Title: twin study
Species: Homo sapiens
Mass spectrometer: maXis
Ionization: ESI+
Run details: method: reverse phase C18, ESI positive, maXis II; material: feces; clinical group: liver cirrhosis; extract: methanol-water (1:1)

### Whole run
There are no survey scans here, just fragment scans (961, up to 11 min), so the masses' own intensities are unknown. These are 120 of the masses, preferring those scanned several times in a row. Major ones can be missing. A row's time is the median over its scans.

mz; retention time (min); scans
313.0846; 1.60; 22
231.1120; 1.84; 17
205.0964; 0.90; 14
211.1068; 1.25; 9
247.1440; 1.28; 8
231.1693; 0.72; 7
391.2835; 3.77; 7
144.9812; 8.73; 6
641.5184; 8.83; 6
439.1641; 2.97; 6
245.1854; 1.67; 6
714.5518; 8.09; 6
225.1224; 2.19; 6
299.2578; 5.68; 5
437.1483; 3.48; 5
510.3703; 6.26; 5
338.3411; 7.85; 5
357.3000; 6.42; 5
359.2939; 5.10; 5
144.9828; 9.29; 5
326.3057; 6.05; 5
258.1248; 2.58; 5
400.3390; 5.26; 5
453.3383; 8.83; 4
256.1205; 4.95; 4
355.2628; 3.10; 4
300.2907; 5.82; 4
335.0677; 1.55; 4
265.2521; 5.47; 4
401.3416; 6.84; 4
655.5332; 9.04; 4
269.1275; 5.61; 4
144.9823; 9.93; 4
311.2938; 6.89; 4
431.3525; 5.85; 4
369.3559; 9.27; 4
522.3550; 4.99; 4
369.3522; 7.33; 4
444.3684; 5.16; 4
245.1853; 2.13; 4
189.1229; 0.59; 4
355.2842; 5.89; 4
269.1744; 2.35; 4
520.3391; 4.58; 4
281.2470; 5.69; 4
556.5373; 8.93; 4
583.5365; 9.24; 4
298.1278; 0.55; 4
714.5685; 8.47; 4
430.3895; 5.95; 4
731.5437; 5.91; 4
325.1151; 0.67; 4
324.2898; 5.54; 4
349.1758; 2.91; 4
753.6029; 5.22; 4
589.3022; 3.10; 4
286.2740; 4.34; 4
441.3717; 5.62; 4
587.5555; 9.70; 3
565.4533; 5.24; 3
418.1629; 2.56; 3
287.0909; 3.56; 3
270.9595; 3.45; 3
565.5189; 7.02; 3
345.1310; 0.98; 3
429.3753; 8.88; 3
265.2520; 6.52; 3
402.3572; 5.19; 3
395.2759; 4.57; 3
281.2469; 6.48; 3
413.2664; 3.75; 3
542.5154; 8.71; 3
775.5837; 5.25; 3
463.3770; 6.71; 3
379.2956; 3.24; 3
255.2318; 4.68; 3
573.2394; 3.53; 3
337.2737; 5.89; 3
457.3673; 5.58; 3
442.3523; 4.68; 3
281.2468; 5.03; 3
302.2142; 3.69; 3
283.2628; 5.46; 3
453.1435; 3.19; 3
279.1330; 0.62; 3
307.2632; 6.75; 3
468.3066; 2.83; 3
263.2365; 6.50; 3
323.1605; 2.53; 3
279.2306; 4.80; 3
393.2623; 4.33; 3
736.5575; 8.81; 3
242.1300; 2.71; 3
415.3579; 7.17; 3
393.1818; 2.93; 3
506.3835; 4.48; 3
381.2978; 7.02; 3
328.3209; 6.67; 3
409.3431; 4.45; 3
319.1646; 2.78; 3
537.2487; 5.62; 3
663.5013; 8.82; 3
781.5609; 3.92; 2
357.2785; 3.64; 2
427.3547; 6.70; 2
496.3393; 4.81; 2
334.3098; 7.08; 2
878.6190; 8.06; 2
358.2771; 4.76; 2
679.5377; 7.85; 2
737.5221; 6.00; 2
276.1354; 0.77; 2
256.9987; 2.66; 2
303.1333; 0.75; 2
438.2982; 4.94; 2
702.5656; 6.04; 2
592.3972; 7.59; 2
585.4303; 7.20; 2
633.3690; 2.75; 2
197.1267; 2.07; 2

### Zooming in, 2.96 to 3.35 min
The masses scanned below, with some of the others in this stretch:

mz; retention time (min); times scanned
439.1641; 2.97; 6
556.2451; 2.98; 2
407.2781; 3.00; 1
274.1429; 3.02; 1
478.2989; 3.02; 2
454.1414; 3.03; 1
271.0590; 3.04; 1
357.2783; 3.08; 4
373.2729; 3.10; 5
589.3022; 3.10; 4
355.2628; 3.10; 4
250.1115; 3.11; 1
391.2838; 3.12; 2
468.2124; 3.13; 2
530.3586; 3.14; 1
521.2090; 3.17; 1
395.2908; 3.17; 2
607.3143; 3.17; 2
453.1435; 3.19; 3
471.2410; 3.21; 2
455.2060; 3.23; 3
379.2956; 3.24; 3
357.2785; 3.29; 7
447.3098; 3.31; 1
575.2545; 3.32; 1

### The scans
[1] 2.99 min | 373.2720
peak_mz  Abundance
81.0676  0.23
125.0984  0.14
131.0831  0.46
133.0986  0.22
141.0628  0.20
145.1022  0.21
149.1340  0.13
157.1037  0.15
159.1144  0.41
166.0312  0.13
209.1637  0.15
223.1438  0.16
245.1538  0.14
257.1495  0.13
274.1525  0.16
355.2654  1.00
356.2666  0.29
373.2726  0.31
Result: The ion is C24H37O3+. A better scan would help confirm this. Much of the strong signal is not assigned to this ion.

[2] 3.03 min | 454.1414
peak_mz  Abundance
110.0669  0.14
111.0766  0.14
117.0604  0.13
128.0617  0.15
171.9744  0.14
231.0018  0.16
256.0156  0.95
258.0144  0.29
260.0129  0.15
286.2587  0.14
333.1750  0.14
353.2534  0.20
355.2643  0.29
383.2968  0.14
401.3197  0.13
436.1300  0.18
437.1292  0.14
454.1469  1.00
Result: Precursor loses H2O to 436.1300. No confident formula. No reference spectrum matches.

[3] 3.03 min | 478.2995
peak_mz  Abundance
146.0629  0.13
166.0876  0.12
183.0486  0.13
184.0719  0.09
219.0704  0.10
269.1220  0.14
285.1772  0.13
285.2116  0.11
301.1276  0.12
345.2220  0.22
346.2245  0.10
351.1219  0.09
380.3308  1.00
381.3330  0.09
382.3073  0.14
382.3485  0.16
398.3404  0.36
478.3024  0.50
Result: Precursor loses SO3 to 398.3404. No confident formula. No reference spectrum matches.

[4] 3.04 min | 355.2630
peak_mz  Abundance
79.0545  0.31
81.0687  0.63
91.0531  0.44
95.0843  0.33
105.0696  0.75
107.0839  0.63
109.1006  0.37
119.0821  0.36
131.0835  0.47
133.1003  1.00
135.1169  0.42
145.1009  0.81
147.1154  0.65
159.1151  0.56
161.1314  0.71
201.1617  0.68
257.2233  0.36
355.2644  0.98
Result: Formula candidates: C24H35O2+ 0.62. If C24H35O2+: fragments: 201.1617 C15H21+, 161.1314 C12H17+, 159.1151 C12H15+, 147.1154 C11H15+, 145.1009 C11H13+, 135.1169 C10H15+, 133.1003 C10H13+, 109.1006 C8H13+, 107.0839 C8H11+, 105.0696 C8H9+, 95.0843 C7H11+, 91.0531 C7H7+, 81.0687 C6H9+, 79.0545 C6H7+. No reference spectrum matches.

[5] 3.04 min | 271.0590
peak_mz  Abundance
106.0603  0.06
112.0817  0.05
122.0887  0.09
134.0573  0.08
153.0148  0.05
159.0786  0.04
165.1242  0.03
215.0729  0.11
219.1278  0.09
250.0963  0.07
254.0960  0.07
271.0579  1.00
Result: Best ion formula, uncertain: C15H11O5+. A better scan would help confirm this.

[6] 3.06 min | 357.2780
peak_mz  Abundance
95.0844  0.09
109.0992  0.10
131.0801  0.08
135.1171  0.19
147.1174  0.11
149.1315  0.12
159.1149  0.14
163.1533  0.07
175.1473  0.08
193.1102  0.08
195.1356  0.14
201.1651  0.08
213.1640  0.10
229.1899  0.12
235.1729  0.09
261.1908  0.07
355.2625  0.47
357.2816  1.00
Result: By mass alone: 149.1315 C11H17+, 131.0801 C5H11N2O2+, 95.0844 C7H11+. No confident formula. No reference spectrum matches.

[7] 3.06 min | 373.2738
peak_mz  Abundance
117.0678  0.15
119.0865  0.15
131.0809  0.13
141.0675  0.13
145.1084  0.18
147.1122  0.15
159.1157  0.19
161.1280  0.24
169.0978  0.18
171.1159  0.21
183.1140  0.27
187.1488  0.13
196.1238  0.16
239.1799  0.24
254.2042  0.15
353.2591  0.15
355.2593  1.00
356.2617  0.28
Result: Best ion formula, uncertain: C24H37O3+.

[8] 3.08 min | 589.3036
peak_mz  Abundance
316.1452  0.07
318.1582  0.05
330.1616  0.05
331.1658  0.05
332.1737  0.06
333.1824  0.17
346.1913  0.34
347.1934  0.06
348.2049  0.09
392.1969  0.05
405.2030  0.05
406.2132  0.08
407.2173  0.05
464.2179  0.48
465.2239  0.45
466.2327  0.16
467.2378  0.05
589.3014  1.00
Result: Likely formula C33H40N4O6 ([M+H]+, ion C33H41N4O6+). Estimated probability 0.82. Likely class: Tetrapyrroles and derivatives.
Possible structures for C33H40N4O6 [M+H]+ (probability):
CC=C1C(=CC2=NC(=Cc3[nH]c(CC4NC(=O)C(CC)=C4C)c(C)c3CCC(=O)O)C(CCC(=O)O)=C2C)NC(=O)C1C (in silico) (10%)
not listed (90%)
Assigned peaks:
m/z 318.1582 C20H20N3O+
m/z 332.1737 C21H22N3O+
m/z 333.1824 C23H25O2+
m/z 346.1913 C24H26O2+•
m/z 348.2049 C22H26N3O+
m/z 405.2030 C26H29O4+
m/z 406.2132 C29H28NO+
m/z 407.2173 C24H29N3O3+•
m/z 464.2179 C31H30NO3+
m/z 465.2239 C28H33O6+
m/z 589.3014 C33H41N4O6+ (precursor)

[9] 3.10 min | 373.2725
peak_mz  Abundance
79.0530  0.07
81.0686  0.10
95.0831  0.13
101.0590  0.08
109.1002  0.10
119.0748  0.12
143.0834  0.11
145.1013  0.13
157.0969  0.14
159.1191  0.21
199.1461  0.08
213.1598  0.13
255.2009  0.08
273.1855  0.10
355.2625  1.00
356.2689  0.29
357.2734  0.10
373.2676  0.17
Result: The ion is C24H37O3+.

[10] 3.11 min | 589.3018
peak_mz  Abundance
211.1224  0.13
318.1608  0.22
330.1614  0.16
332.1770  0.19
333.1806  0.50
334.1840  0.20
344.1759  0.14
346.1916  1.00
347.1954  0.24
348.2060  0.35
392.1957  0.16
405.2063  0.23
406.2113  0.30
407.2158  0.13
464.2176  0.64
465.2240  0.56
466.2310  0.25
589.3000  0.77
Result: Likely formula C33H40N4O6 ([M+H]+, ion C33H41N4O6+). Estimated probability 0.81.
Possible structures for C33H40N4O6 [M+H]+ (probability):
CC=C1C(=CC2=NC(=Cc3[nH]c(CC4NC(=O)C(CC)=C4C)c(C)c3CCC(=O)O)C(CCC(=O)O)=C2C)NC(=O)C1C (in silico) (10%)
not listed (90%)
Assigned peaks:
m/z 211.1224 C14H15N2+
m/z 333.1806 C21H23N3O+•
m/z 344.1759 C24H24O2+•
m/z 346.1916 C24H26O2+•
m/z 405.2063 C29H27NO+•
m/z 464.2176 C31H30NO3+
m/z 465.2240 C28H33O6+
m/z 466.2310 C26H32N3O5+
m/z 589.3000 C33H41N4O6+ (precursor)

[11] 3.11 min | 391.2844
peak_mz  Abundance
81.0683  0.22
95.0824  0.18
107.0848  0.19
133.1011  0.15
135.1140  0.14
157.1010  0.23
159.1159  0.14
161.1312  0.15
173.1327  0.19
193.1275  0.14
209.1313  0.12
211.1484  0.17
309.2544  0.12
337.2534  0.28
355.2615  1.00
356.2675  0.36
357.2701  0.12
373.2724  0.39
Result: Likely cholic acid, CC(CCC(=O)O)C1CCC2C3C(O)CC4CC(O)CCC4(C)C3CC(O)C12C or a close isomer (C24H40O5, [M+H-H2O]+). Estimated probability 0.71. Likely class: Steroids and steroid derivatives.
Possible structures (probability):
cholic acid, CC(CCC(=O)O)C1CCC2C3C(O)CC4CC(O)CCC4(C)C3CC(O)C12C as [M+H-H2O]+ (34%)
CC(CCC(=O)O)C1CCC2C3CCC4CC(O)CCC4(C)C34OC4CC12C as [M+H]+ (4%)
3beta-Hydroxy-11-oxo-5beta-cholan-24-oic Acid, CC(CCC(=O)O)C1CCC2C3CCC4CC(O)CCC4(C)C3C(=O)CC12C as [M+H]+ (4%)
CC(CCC(=O)O)C1CCC2C3C(O)CC4CC(O)CCC4(C)C3C(O)CC12C as [M+H-H2O]+ (4%)
3alpha,12alpha,15alpha-Trihydroxy-5beta-cholan-24-oic Acid, CC(CCC(=O)O)C1CC(O)C2C3CCC4CC(O)CCC4(C)C3CC(O)C12C as [M+H-H2O]+ (4%)
not listed (50%)
Assigned peaks:
m/z 107.0848 C8H11+
m/z 133.1011 C10H13+
m/z 157.1010 C12H13+
m/z 159.1159 C12H15+
m/z 161.1312 C12H17+
m/z 209.1313 C16H17+
m/z 355.2615 C24H35O2+ (loss of 2 H2O)
m/z 373.2724 C24H37O3+ (loss of H2O)

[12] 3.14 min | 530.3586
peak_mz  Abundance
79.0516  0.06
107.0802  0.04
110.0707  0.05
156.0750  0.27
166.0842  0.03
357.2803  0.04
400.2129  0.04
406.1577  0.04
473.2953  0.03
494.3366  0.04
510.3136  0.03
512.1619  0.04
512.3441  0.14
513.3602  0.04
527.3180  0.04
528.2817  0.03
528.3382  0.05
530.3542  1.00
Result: Likely formula C30H47N3O5 ([M+H]+, ion C30H48N3O5+). Estimated probability 0.75.
Assigned peaks:
m/z 107.0802 C3H11N2O2+
m/z 110.0707 C5H8N3+
m/z 156.0750 C6H10N3O2+
m/z 512.3441 C30H46N3O4+ (loss of H2O)
m/z 530.3542 C30H48N3O5+ (precursor)

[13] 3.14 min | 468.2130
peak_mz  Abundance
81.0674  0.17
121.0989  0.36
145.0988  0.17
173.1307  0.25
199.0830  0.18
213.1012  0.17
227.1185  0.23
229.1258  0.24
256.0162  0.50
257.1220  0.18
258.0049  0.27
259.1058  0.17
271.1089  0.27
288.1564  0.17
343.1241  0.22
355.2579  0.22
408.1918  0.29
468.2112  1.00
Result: Best ion formula, uncertain: C25H30N3O6+. A better scan would help confirm this.

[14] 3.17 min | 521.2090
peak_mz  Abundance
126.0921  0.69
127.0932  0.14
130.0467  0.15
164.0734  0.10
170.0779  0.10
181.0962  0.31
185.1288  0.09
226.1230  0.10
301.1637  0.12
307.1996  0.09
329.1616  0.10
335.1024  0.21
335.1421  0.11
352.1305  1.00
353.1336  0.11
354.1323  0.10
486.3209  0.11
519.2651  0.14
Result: No confident formula. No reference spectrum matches.

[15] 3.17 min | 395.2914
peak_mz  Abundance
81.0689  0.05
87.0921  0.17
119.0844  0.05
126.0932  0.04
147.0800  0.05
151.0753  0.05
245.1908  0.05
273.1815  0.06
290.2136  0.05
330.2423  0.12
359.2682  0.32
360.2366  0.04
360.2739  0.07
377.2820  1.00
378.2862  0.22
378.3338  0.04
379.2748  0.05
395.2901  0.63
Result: The ion is C22H39N2O4+. A better scan would help confirm this.

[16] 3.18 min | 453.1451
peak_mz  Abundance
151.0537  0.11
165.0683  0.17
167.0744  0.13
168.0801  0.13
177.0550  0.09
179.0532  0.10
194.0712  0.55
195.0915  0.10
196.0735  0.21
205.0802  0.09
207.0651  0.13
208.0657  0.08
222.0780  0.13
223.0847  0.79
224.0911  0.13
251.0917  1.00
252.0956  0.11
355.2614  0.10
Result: Likely formula C22H21ClN6O3 ([M+H]+, ion C22H22ClN6O3+). Estimated probability 0.90. Likely class: Benzene and substituted derivatives.
Possible structures for C22H21ClN6O3 [M+H]+ (probability):
CCCCc1nc(Cl)c(C(=O)O)n1Cc1ccc(-c2ccccc2-c2nn[nH]n2)c(O)c1 (in silico) (9%)
CCCCc1nc(Cl)c(C(=O)O)n1Cc1ccc(-c2ccc(O)cc2-c2nn[nH]n2)cc1 (8%)
CCCCc1nc(Cl)c(C(=O)O)n1Cc1ccc(-c2cc(O)ccc2-c2nn[nH]n2)cc1 (in silico) (4%)
not listed (79%)
Assigned peaks:
m/z 151.0537 C12H7+
m/z 165.0683 C13H9+
m/z 168.0801 C12H10N+
m/z 194.0712 C11H13ClN+
m/z 195.0915 C12H16Cl+
m/z 196.0735 C13H10NO+
m/z 207.0651 C12H7N4+
m/z 222.0780 C11H13ClN3+
m/z 223.0847 C14H11N2O+
m/z 224.0911 C12H10N5+
m/z 251.0917 C14H11N4O+

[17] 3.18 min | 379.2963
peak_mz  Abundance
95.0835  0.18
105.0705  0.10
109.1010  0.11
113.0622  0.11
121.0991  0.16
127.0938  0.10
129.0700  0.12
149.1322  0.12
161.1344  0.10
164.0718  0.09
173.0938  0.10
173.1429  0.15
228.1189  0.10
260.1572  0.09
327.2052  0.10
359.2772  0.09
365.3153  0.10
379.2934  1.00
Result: Best ion formula, uncertain: C22H39N2O3+. A better scan would help confirm this.

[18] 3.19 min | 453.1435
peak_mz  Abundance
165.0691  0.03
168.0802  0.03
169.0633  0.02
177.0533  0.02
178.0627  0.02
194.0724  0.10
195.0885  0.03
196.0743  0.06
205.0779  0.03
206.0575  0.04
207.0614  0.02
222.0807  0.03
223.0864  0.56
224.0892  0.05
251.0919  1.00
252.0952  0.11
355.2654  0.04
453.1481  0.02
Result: Likely formula C22H21ClN6O3 ([M+H]+, ion C22H22ClN6O3+). Estimated probability 0.93. Likely class: Benzene and substituted derivatives.
Possible structures for C22H21ClN6O3 [M+H]+ (probability):
CCCCc1nc(Cl)c(C(=O)O)n1Cc1ccc(-c2ccccc2-c2nn[nH]n2)c(O)c1 (in silico) (9%)
CCCCc1nc(Cl)c(C(=O)O)n1Cc1ccc(-c2ccc(O)cc2-c2nn[nH]n2)cc1 (8%)
CCCCc1nc(Cl)c(C(=O)O)n1Cc1ccc(-c2cc(O)ccc2-c2nn[nH]n2)cc1 (in silico) (4%)
not listed (79%)
Assigned peaks:
m/z 194.0724 C11H13ClN+
m/z 196.0743 C13H10NO+
m/z 223.0864 C13H16ClO+
m/z 251.0919 C14H11N4O+

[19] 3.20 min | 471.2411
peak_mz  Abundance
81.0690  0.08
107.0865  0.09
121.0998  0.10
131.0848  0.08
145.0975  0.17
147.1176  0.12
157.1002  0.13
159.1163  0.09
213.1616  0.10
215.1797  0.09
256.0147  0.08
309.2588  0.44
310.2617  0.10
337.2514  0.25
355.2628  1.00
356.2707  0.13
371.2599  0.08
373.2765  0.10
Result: Best ion formula, uncertain: C24H39O7S+. Much of the strong signal is not assigned to this ion.

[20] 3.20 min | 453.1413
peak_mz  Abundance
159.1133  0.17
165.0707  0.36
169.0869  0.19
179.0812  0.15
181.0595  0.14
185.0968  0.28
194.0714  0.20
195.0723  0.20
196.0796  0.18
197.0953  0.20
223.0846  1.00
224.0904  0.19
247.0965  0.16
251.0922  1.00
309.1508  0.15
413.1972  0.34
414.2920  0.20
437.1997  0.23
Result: The ion is C22H22ClN6O3+. A better scan would help confirm this.

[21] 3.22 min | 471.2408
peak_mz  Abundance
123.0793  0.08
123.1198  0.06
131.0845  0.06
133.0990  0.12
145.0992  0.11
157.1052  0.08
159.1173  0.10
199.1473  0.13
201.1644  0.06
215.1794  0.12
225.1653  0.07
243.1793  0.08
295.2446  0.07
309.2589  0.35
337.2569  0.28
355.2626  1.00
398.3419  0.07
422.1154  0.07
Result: Likely formula C24H38O7S ([M+H]+, ion C24H39O7S+). Much of the strong signal is not assigned to this ion.

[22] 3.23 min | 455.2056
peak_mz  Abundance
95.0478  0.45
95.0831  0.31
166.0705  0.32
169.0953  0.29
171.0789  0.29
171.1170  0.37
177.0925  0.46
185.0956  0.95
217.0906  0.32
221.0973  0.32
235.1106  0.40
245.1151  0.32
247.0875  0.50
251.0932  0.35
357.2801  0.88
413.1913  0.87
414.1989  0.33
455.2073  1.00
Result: No confident formula. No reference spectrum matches.

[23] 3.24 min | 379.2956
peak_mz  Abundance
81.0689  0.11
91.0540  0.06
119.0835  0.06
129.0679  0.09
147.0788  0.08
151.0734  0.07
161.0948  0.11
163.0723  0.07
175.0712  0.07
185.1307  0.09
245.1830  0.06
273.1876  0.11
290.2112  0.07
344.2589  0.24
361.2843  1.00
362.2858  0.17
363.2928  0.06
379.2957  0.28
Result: Best ion formula, uncertain: C22H39N2O3+. A better scan would help confirm this.

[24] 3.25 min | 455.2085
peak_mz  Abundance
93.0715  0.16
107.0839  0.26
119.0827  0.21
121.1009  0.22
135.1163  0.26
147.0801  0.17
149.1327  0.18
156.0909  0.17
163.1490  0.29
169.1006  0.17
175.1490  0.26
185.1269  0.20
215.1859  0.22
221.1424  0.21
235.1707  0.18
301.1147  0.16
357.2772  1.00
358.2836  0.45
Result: By mass alone: 169.1006 C13H13+, 135.1163 C10H15+, 121.1009 C9H13+. No confident formula. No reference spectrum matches.

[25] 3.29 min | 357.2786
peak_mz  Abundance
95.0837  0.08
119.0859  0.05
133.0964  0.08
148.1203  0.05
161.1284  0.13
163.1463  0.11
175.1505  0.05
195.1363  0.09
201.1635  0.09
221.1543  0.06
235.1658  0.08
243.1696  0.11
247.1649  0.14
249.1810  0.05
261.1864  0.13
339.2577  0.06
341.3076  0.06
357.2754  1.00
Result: The ion is C24H37O2+.

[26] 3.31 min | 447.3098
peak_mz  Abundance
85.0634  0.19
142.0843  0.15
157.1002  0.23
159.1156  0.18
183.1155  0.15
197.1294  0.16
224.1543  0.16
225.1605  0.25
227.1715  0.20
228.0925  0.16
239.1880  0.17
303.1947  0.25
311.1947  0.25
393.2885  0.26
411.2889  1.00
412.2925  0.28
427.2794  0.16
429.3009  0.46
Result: Best ion formula, uncertain: C27H43O5+. Much of the strong signal is not assigned to this ion.

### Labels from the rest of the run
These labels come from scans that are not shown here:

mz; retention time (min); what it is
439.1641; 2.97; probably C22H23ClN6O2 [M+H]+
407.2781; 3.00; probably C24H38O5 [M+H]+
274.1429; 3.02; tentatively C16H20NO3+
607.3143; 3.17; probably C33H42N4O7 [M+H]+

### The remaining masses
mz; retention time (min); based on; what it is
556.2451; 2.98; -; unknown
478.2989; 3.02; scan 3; unknown
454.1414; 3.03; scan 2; unknown
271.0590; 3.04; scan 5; tentatively C15H11O5+
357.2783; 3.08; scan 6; unknown
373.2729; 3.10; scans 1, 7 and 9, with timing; probably [M+H-2H2O]+ of the molecule that gives 391.2838 (likely cholic acid or an isomer)
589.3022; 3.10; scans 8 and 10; probably C33H40N4O6 [M+H]+
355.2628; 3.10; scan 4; unknown
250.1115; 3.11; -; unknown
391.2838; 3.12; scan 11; likely cholic acid or an isomer, C24H40O5 [M+H-H2O]+
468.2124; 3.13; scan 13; tentatively C25H30N3O6+
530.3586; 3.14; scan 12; probably C30H47N3O5 [M+H]+
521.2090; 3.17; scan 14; unknown
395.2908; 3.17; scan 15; probably C22H39N2O4+
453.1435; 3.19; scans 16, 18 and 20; probably C22H21ClN6O3 [M+H]+
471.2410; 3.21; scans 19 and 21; probably C24H38O7S [M+H]+ (the spectrum may be mixed)
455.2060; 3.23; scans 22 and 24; unknown
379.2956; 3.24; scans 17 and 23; tentatively C22H39N2O3+
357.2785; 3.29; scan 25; probably C24H37O2+
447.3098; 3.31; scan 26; tentatively C27H43O5+ (the spectrum may be mixed)
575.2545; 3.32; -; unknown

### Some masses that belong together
- At 3.12 min, 2 masses probably come from one molecule, likely cholic acid or an isomer (C24H40O5): 391.2838 [M+H-H2O]+ and 373.2729 [M+H-2H2O]+.